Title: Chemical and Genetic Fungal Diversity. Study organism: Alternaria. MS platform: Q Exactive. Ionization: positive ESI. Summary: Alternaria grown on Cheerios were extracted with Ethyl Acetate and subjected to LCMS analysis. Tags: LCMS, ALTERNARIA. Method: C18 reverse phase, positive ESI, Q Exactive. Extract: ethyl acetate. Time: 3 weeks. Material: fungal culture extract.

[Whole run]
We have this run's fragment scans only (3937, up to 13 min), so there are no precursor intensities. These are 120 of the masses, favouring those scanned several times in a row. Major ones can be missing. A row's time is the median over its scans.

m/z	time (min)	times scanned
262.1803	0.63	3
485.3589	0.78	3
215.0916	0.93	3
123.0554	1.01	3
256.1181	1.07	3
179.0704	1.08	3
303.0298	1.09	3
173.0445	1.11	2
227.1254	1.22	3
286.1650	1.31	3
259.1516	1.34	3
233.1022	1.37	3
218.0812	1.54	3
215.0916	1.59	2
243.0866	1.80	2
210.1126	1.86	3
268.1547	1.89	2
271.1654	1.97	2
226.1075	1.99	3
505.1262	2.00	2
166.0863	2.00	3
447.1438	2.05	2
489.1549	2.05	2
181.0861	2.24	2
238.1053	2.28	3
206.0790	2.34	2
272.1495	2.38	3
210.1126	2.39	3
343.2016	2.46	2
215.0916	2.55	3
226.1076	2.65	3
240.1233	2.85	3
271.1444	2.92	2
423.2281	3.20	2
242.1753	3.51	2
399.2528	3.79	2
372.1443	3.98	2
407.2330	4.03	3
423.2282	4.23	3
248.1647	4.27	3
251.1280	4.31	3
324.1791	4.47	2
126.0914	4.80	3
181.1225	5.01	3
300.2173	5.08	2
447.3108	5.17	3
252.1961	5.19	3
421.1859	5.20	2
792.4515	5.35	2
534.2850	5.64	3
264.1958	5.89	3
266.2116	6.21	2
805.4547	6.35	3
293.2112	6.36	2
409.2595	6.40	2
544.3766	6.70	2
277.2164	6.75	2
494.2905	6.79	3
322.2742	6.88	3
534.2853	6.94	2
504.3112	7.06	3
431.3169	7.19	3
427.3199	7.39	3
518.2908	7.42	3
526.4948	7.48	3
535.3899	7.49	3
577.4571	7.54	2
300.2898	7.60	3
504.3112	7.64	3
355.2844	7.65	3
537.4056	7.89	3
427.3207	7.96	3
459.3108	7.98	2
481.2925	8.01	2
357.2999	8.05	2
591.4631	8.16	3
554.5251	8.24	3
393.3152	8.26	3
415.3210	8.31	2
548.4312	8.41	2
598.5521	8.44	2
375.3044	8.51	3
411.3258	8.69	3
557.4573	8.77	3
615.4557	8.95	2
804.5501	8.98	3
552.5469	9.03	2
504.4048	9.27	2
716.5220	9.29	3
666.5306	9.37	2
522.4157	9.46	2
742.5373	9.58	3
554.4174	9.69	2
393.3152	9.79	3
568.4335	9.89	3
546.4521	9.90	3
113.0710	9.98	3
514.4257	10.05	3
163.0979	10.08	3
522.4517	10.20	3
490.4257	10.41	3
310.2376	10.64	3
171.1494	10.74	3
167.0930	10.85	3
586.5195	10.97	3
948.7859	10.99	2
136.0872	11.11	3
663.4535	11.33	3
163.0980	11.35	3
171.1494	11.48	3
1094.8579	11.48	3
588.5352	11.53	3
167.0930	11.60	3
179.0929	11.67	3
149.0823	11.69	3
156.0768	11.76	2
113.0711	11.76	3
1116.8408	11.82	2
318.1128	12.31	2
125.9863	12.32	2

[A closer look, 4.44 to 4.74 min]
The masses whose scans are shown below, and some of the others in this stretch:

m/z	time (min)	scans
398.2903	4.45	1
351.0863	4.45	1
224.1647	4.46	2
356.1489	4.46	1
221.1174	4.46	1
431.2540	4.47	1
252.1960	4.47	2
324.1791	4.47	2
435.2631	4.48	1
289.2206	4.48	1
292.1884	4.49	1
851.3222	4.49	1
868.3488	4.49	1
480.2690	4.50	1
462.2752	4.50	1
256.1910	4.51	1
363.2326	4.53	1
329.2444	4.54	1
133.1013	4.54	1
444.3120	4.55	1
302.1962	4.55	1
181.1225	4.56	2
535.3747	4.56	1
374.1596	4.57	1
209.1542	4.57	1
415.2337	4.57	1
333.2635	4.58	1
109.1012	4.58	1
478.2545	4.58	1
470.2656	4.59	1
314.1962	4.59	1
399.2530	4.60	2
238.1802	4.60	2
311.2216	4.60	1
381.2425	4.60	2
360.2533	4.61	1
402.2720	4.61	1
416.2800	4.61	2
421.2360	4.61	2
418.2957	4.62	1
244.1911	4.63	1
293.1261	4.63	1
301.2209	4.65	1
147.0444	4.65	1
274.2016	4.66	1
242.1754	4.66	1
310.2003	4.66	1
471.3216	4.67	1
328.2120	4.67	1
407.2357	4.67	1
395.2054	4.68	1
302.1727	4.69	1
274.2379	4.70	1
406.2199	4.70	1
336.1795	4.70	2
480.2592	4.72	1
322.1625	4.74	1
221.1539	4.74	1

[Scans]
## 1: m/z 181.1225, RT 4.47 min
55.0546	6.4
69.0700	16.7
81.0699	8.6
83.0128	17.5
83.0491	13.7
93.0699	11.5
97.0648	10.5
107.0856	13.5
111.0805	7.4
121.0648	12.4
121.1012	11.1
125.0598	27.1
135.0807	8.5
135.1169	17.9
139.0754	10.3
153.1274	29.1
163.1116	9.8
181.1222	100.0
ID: Losses from the precursor: CO to 153.1274, CH2O2 to 135.1169, C4H8 to 125.0598, C2H4O2 to 121.1012. By mass alone: 163.1116 C11H15O+, 153.1274 C10H17O+, 139.0754 C8H11O2+, 135.1169 C10H15+, 135.0807 C9H11O+, 125.0598 C7H9O2+, 121.1012 C9H13+, 121.0648 C8H9O+, 111.0805 C7H11O+, 107.0856 C8H11+, 97.0648 C6H9O+, 93.0699 C7H9+, 83.0491 C5H7O+, 83.0128 C4H3O2+, 81.0699 C6H9+, 69.0700 C5H9+, 55.0546 C4H7+.

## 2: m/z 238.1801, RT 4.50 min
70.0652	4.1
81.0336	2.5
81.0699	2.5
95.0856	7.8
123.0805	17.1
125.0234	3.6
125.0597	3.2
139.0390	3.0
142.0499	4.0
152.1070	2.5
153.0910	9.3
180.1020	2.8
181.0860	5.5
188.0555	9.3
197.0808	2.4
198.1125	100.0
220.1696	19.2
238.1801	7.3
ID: The ion is C14H24NO2+. This scan alone may not settle the call. Some main peaks are unassigned, so the spectrum may be mixed.

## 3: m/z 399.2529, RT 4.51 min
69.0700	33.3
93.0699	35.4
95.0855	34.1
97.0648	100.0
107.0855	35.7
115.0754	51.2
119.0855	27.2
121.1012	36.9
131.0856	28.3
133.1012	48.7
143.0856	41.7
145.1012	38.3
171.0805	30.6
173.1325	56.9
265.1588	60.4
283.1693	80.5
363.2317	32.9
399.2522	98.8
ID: The ion is C25H35O4+. Estimated probability 1.00.
Peak assignments: 69.0700 C5H9+ | 93.0699 C7H9+ | 95.0855 C7H11+ | 97.0648 C6H9O+ | 107.0855 C8H11+ | 115.0754 C6H11O2+ | 119.0855 C9H11+ | 121.1012 C9H13+ | 131.0856 C10H11+ | 133.1012 C10H13+ | 143.0856 C11H11+ | 145.1012 C11H13+ | 171.0805 C12H11O+ | 173.1325 C13H17+ | 265.1588 C19H21O+ | 283.1693 C19H23O2+ | 363.2317 C25H31O2+ | 399.2522 precursor

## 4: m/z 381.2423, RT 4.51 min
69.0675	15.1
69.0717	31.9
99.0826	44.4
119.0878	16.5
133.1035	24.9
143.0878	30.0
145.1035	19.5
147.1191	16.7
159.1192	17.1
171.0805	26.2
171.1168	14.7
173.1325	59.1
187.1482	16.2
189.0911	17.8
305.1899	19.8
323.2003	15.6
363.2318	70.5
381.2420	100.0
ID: The ion is C25H33O3+. This scan alone may not settle the call. Estimated probability 0.91.
Peak assignments: 171.0805 C12H11O+ | 171.1168 C13H15+ | 173.1325 C13H17+ | 187.1482 C14H19+ | 189.0911 C12H13O2+ | 305.1899 C22H25O+ | 323.2003 C22H27O2+ | 363.2318 C25H31O2+ | 381.2420 precursor

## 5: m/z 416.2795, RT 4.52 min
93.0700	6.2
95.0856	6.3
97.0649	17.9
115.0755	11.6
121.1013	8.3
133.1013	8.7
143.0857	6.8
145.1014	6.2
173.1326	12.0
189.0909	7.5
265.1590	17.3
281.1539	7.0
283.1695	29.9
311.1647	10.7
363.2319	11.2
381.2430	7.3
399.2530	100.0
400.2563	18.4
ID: C25H38NO4+; most likely C25H34O4 as [M+NH4]+. No structure assigned. Estimated probability 0.97.
Peak assignments: 93.0700 C7H9+ | 95.0856 C7H11+ | 97.0649 C6H9O+ | 115.0755 C6H11O2+ | 121.1013 C9H13+ | 133.1013 C10H13+ | 143.0857 C11H11+ | 145.1014 C11H13+ | 173.1326 C13H17+ | 189.0909 C12H13O2+ | 283.1695 C19H23O2+ | 363.2319 C25H31O2+ | 381.2430 C25H33O3+ | 399.2530 C25H35O4+

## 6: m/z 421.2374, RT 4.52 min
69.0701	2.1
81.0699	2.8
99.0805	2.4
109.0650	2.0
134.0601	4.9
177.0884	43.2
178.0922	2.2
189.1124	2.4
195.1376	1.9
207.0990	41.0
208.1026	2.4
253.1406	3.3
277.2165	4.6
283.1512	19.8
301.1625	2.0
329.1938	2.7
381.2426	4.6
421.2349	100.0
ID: Elutes with scan 5, and together they fit one molecule, C25H34O4, as [M+NH4]+ there and [M+Na]+ here. Without that clue: By mass alone: 99.0805 C6H11O+, 81.0699 C6H9+.

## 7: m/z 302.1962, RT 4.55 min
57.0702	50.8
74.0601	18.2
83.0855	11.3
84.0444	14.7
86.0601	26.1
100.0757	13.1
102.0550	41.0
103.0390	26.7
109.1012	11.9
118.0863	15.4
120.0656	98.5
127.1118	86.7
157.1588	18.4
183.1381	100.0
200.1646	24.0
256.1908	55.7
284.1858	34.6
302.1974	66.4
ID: C15H28NO5+; most likely C15H27NO5 as [M+H]+. No structure assigned. Estimated probability 0.99.
Peak assignments: 57.0702 C4H9+ | 74.0601 C3H8NO+ | 83.0855 C6H11+ | 84.0444 C4H6NO+ | 86.0601 C4H8NO+ | 100.0757 C5H10NO+ | 102.0550 C4H8NO2+ | 103.0390 C4H7O3+ | 109.1012 C8H13+ | 118.0863 C5H12NO2+ | 120.0656 C4H10NO3+ | 127.1118 C8H15O+ | 157.1588 C10H21O+ | 183.1381 C11H19O2+ | 200.1646 C11H22NO2+ | 256.1908 C14H26NO3+ | 284.1858 C15H26NO4+ | 302.1974 precursor

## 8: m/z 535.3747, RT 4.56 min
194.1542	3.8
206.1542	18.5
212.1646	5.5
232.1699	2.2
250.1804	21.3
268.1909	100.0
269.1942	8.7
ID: The ion is C30H51N2O6+. Estimated probability 0.91.
Peak assignments: 206.1542 C13H20NO+ | 212.1646 C12H22NO2+ | 250.1804 C15H24NO2+ | 268.1909 C15H26NO3+

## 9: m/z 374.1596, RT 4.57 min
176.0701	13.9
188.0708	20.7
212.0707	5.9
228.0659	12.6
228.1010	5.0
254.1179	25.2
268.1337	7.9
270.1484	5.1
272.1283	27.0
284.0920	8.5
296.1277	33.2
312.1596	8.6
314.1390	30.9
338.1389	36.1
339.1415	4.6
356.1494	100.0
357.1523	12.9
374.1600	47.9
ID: C20H24NO6+; most likely C20H23NO6 as [M+H]+. No structure assigned. Estimated probability 0.95.
Peak assignments: 176.0701 C10H10NO2+ | 188.0708 C11H10NO2+ | 212.0707 C13H10NO2+ | 228.0659 C13H10NO3+ | 254.1179 C16H16NO2+ | 268.1337 C17H18NO2+ | 270.1484 C17H20NO2+ | 272.1283 C16H18NO3+ | 284.0920 C16H14NO4+ | 296.1277 C18H18NO3+ | 312.1596 C19H22NO3+ | 314.1390 C18H20NO4+ | 338.1389 C20H20NO4+ | 356.1494 C20H22NO5+ | 374.1600 precursor

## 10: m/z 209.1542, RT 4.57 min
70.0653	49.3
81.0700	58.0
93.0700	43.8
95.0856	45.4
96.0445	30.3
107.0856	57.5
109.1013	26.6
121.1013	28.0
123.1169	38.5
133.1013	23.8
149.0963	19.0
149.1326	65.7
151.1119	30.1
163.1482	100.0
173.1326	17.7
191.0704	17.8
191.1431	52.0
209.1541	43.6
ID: Losses from the precursor: H2O to 191.1431, 2 H2O to 173.1326, CH2O2 to 163.1482, C2H4O2 to 149.1326. By mass alone: 163.1482 C12H19+, 151.1119 C10H15O+, 149.1326 C11H17+, 149.0963 C10H13O+, 133.1013 C10H13+, 123.1169 C9H15+, 121.1013 C9H13+, 109.1013 C8H13+, 107.0856 C8H11+, 95.0856 C7H11+, 93.0700 C7H9+, 81.0700 C6H9+.

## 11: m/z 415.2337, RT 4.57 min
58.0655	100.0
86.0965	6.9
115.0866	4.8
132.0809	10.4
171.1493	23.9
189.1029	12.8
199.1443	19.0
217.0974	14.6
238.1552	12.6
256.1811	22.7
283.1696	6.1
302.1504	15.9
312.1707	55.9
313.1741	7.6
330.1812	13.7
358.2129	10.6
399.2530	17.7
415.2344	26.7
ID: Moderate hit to Tentoxin, CC(C)CC1NC(=O)C(C)N(C)C(=O)CNC(=O)C(=Cc2ccccc2)N(C)C1=O; C22H30N4O4 as [M+H]+. The formula is firmer than the structure. Compound class: Carboxylic acids and derivatives.
Peak assignments: 58.0655 C3H8N+ | 86.0965 C5H12N+ | 115.0866 C5H11N2O+ | 132.0809 C9H10N+ | 171.1493 C9H19N2O+ | 189.1029 C11H13N2O+ | 199.1443 C10H19N2O2+ | 217.0974 C12H13N2O2+ | 238.1552 C12H20N3O2+ | 256.1811 C16H22N3+ | 302.1504 C16H20N3O3+ | 312.1707 C18H22N3O2+ | 330.1812 C18H24N3O3+ | 358.2129 C20H28N3O3+ | 415.2344 precursor

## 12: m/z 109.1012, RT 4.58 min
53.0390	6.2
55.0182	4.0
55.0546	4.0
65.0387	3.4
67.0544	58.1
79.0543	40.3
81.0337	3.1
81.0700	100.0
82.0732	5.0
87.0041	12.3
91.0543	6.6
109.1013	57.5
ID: The ion is C8H13+. Estimated probability 1.00.
Peak assignments: 53.0390 C4H5+ | 55.0546 C4H7+ | 67.0544 C5H7+ | 79.0543 C6H7+ | 81.0700 C6H9+ | 109.1013 precursor

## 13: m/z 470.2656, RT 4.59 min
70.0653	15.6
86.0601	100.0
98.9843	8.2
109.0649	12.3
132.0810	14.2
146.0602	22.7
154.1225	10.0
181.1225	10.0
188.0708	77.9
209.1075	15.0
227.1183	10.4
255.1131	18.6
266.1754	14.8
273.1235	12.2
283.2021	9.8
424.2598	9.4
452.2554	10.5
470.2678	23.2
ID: C26H36N3O5+; most likely C26H35N3O5 as [M+H]+. No structure assigned. Estimated probability 0.74.
Peak assignments: 70.0653 C4H8N+ | 86.0601 C4H8NO+ | 109.0649 C7H9O+ | 132.0810 C9H10N+ | 146.0602 C9H8NO+ | 154.1225 C9H16NO+ | 181.1225 C11H17O2+ | 188.0708 C11H10NO2+ | 209.1075 C14H13N2+ | 227.1183 C14H15N2O+ | 255.1131 C15H15N2O2+ | 266.1754 C15H24NO3+ | 273.1235 C15H17N2O3+ | 283.2021 C15H27N2O3+ | 424.2598 C25H34N3O3+ | 452.2554 C26H34N3O4+ | 470.2678 precursor

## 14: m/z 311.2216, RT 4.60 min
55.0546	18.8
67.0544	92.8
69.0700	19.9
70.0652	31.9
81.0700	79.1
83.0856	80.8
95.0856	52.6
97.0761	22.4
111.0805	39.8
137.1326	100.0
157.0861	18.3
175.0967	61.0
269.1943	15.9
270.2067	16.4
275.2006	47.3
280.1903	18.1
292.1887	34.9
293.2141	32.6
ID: Losses from the precursor: 2 H2O to 275.2006. By mass alone: 157.0861 C8H13O3+, 137.1326 C10H17+, 111.0805 C7H11O+, 97.0761 C5H9N2+, 95.0856 C7H11+, 83.0856 C6H11+, 81.0700 C6H9+, 70.0652 C4H8N+, 69.0700 C5H9+, 67.0544 C5H7+, 55.0546 C4H7+. Often a marker: 70.0652 (proline immonium); isomers are possible.

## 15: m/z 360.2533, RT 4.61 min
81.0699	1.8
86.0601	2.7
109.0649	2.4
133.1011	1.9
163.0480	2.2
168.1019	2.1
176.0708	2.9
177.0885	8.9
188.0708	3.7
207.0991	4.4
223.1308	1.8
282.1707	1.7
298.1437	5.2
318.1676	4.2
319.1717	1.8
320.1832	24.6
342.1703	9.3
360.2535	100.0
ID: Tentative composition C22H34NO3+.

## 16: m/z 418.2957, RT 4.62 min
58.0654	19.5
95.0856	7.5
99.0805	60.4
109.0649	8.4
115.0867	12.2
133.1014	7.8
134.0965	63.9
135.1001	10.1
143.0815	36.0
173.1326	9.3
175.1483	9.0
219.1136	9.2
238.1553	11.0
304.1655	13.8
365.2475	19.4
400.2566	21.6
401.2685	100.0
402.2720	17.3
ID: The ion is C25H40NO4+. Estimated probability 0.95.
Peak assignments: 95.0856 C7H11+ | 99.0805 C6H11O+ | 109.0649 C7H9O+ | 133.1014 C10H13+ | 173.1326 C13H17+ | 175.1483 C13H19+ | 365.2475 C25H33O2+ | 401.2685 C25H37O4+

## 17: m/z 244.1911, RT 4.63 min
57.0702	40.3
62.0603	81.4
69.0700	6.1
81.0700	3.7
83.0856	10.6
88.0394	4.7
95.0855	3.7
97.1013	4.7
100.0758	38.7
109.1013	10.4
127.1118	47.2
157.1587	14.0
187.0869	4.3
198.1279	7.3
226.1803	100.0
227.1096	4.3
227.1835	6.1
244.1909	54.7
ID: C13H26NO3+; most likely C13H25NO3 as [M+H]+. No structure assigned. Estimated probability 0.98.
Peak assignments: 57.0702 C4H9+ | 62.0603 C2H8NO+ | 69.0700 C5H9+ | 83.0856 C6H11+ | 88.0394 C3H6NO2+ | 97.1013 C7H13+ | 100.0758 C5H10NO+ | 109.1013 C8H13+ | 127.1118 C8H15O+ | 157.1587 C10H21O+ | 226.1803 C13H24NO2+ | 244.1909 precursor

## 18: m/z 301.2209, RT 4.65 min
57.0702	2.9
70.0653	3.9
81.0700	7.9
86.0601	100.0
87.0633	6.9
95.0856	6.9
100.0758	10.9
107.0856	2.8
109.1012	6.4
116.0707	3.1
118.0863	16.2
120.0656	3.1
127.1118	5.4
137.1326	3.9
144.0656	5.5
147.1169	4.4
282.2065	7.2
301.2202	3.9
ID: By mass alone: 127.1118 C8H15O+, 118.0863 C5H12NO2+, 109.1012 C8H13+, 100.0758 C5H10NO+, 95.0856 C7H11+, 86.0601 C4H8NO+, 81.0700 C6H9+.

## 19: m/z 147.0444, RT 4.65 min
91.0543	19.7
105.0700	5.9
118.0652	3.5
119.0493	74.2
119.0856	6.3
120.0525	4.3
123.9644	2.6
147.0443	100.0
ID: The ion is C9H7O2+. Estimated probability 1.00.
Peak assignments: 91.0543 C7H7+ | 119.0493 C8H7O+ | 147.0443 precursor

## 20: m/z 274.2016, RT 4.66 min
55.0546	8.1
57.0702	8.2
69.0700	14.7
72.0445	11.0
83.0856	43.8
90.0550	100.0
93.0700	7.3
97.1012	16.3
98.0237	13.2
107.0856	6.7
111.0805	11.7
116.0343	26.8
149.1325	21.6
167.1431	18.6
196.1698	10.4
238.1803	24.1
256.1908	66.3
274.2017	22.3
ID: Level 3: related to the [M+H]+ ion of 3-hydroxyundecanoyl glycine, CCCCCCCCC(O)CC(=O)NCC(=O)O, with +CH2 (+14.0157 Da). So [M+H]+ of C14H27NO4. Suggests one more CH2 (methylated form or homolog). The link is tentative.
Peak assignments: 55.0546 C4H7+ | 57.0702 C4H9+ | 69.0700 C5H9+ | 83.0856 C6H11+ | 90.0550 C3H8NO2+ | 93.0700 C7H9+ | 97.1012 C7H13+ | 107.0856 C8H11+ | 111.0805 C7H11O+ | 149.1325 C11H17+ | 167.1431 C11H19O+ | 196.1698 C12H22NO+ | 256.1908 C14H26NO3+ | 274.2017 precursor

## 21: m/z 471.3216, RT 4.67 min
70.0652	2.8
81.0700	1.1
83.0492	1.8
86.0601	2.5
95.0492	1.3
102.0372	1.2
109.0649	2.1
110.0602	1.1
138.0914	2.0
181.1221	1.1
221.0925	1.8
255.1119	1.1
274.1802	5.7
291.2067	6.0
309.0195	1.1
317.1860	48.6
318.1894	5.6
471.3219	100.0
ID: C28H43N2O4+; most likely C28H42N2O4 as [M+H]+. No structure assigned. Estimated probability 0.73.
Chance of each structure for C28H42N2O4 [M+H]+: [4-[5-(4-butoxybutoxy)pyrimidin-2-yl]phenyl] decanoate, CCCCCCCCCC(=O)Oc1ccc(-c2ncc(OCCCCOCCCC)cn2)cc1, p=0.10 | not listed, p=0.90
Peak assignments: 70.0652 C4H8N+ | 86.0601 C4H8NO+ | 109.0649 C7H9O+ | 138.0914 C8H12NO+ | 274.1802 C17H24NO2+ | 291.2067 C17H27N2O2+ | 317.1860 C18H25N2O3+ | 471.3219 precursor

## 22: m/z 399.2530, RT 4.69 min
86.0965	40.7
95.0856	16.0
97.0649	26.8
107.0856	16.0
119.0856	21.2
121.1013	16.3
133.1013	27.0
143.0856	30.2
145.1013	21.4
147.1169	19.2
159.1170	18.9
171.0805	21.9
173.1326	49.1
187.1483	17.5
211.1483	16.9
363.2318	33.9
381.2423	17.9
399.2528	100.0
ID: Appears at about the same time as scan 5, and together they fit one molecule, C25H34O4, as [M+NH4]+ there and [M+H]+ here. Without that clue: Losses from the precursor: H2O to 381.2423, 2 H2O to 363.2318. By mass alone: 173.1326 C13H17+, 159.1170 C12H15+, 147.1169 C11H15+, 145.1013 C11H13+, 143.0856 C11H11+, 133.1013 C10H13+, 121.1013 C9H13+, 119.0856 C9H11+, 107.0856 C8H11+, 97.0649 C6H9O+, 95.0856 C7H11+, 86.0965 C5H12N+. Often a marker: 86.0965 (leucine or isoleucine immonium); isomers are possible.

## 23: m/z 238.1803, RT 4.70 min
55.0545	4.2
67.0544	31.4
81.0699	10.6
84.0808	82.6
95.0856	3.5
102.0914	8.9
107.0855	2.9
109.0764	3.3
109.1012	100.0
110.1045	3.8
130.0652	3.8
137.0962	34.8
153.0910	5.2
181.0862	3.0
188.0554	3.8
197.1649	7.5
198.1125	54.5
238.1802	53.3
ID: C14H24NO2+; most likely C14H23NO2 as [M+H]+. No structure assigned. Estimated probability 0.80.
Peak assignments: 55.0545 C4H7+ | 67.0544 C5H7+ | 81.0699 C6H9+ | 84.0808 C5H10N+ | 102.0914 C5H12NO+ | 109.1012 C8H13+ | 137.0962 C9H13O+ | 153.0910 C9H13O2+ | 238.1802 precursor

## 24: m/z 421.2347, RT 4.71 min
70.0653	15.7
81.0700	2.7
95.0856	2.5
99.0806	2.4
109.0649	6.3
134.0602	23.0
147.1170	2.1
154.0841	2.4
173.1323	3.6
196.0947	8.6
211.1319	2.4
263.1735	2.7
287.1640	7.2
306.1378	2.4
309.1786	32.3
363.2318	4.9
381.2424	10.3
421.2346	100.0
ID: Comes out with scan 5, and the two masses fit one molecule, C25H34O4, as [M+NH4]+ there and [M+Na]+ here. Going by this scan only: By mass alone: 173.1323 C13H17+, 147.1170 C11H15+, 109.0649 C7H9O+, 99.0806 C6H11O+, 95.0856 C7H11+, 81.0700 C6H9+, 70.0653 C4H8N+. Often a marker: 70.0653 (proline immonium); isomers are possible.

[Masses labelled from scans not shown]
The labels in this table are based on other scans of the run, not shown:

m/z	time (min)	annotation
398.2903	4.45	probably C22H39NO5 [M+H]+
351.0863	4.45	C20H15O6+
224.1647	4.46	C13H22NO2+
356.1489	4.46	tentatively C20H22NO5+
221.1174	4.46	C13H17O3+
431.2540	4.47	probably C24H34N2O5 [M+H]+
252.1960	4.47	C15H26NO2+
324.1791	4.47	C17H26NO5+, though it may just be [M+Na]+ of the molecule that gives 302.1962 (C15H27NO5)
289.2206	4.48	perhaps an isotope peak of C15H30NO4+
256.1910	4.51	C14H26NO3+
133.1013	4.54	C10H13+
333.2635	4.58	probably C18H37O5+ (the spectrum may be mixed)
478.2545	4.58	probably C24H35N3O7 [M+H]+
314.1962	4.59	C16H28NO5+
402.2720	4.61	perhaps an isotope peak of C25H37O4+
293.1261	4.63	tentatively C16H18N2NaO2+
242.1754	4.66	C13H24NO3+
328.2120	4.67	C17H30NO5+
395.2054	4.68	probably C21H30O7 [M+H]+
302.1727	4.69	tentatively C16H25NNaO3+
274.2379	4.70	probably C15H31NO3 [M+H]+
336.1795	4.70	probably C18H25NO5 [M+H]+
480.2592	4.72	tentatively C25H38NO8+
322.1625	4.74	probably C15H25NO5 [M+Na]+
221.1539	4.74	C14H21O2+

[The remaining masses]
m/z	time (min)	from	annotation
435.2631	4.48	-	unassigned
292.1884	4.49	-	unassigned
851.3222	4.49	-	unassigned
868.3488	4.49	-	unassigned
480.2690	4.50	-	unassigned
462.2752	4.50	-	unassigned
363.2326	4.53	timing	probably [M+H-2H2O]+ of the molecule that gives 416.2800 (C25H34O4)
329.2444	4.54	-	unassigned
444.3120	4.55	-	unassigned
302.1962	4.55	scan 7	probably C15H27NO5 [M+H]+
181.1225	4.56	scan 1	unassigned
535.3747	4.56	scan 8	C30H51N2O6+
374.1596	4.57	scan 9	probably C20H23NO6 [M+H]+
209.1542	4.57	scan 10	unassigned
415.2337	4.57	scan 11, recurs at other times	tentatively Tentoxin or an isomer, C22H30N4O4 [M+H]+ (perhaps background, or a peak's tail)
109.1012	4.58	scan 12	C8H13+
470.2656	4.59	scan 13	probably C26H35N3O5 [M+H]+
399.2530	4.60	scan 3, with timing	probably [M+H]+ of the molecule that gives 416.2800 (C25H34O4)
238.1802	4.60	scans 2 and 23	probably C14H23NO2 [M+H]+
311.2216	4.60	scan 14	unassigned
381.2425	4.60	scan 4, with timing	probably [M+H-H2O]+ of the molecule that gives 416.2800 (C25H34O4)
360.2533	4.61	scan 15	tentatively C22H34NO3+
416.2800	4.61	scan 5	probably C25H34O4 [M+NH4]+
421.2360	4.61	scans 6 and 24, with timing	probably [M+Na]+ of the molecule that gives 416.2800 (C25H34O4)
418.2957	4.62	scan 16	C25H40NO4+
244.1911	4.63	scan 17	probably C13H25NO3 [M+H]+
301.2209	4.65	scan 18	unassigned
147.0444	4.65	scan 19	C9H7O2+
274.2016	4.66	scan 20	probably C14H27NO4 [M+H]+
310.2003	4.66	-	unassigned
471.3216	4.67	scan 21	probably C28H42N2O4 [M+H]+
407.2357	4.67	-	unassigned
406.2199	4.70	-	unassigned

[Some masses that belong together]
- At 4.61 min, 5 masses probably come from one molecule, C25H34O4: 416.2800 [M+NH4]+, 399.2530 [M+H]+, 421.2360 [M+Na]+, 381.2425 [M+H-H2O]+ and 363.2326 [M+H-2H2O]+.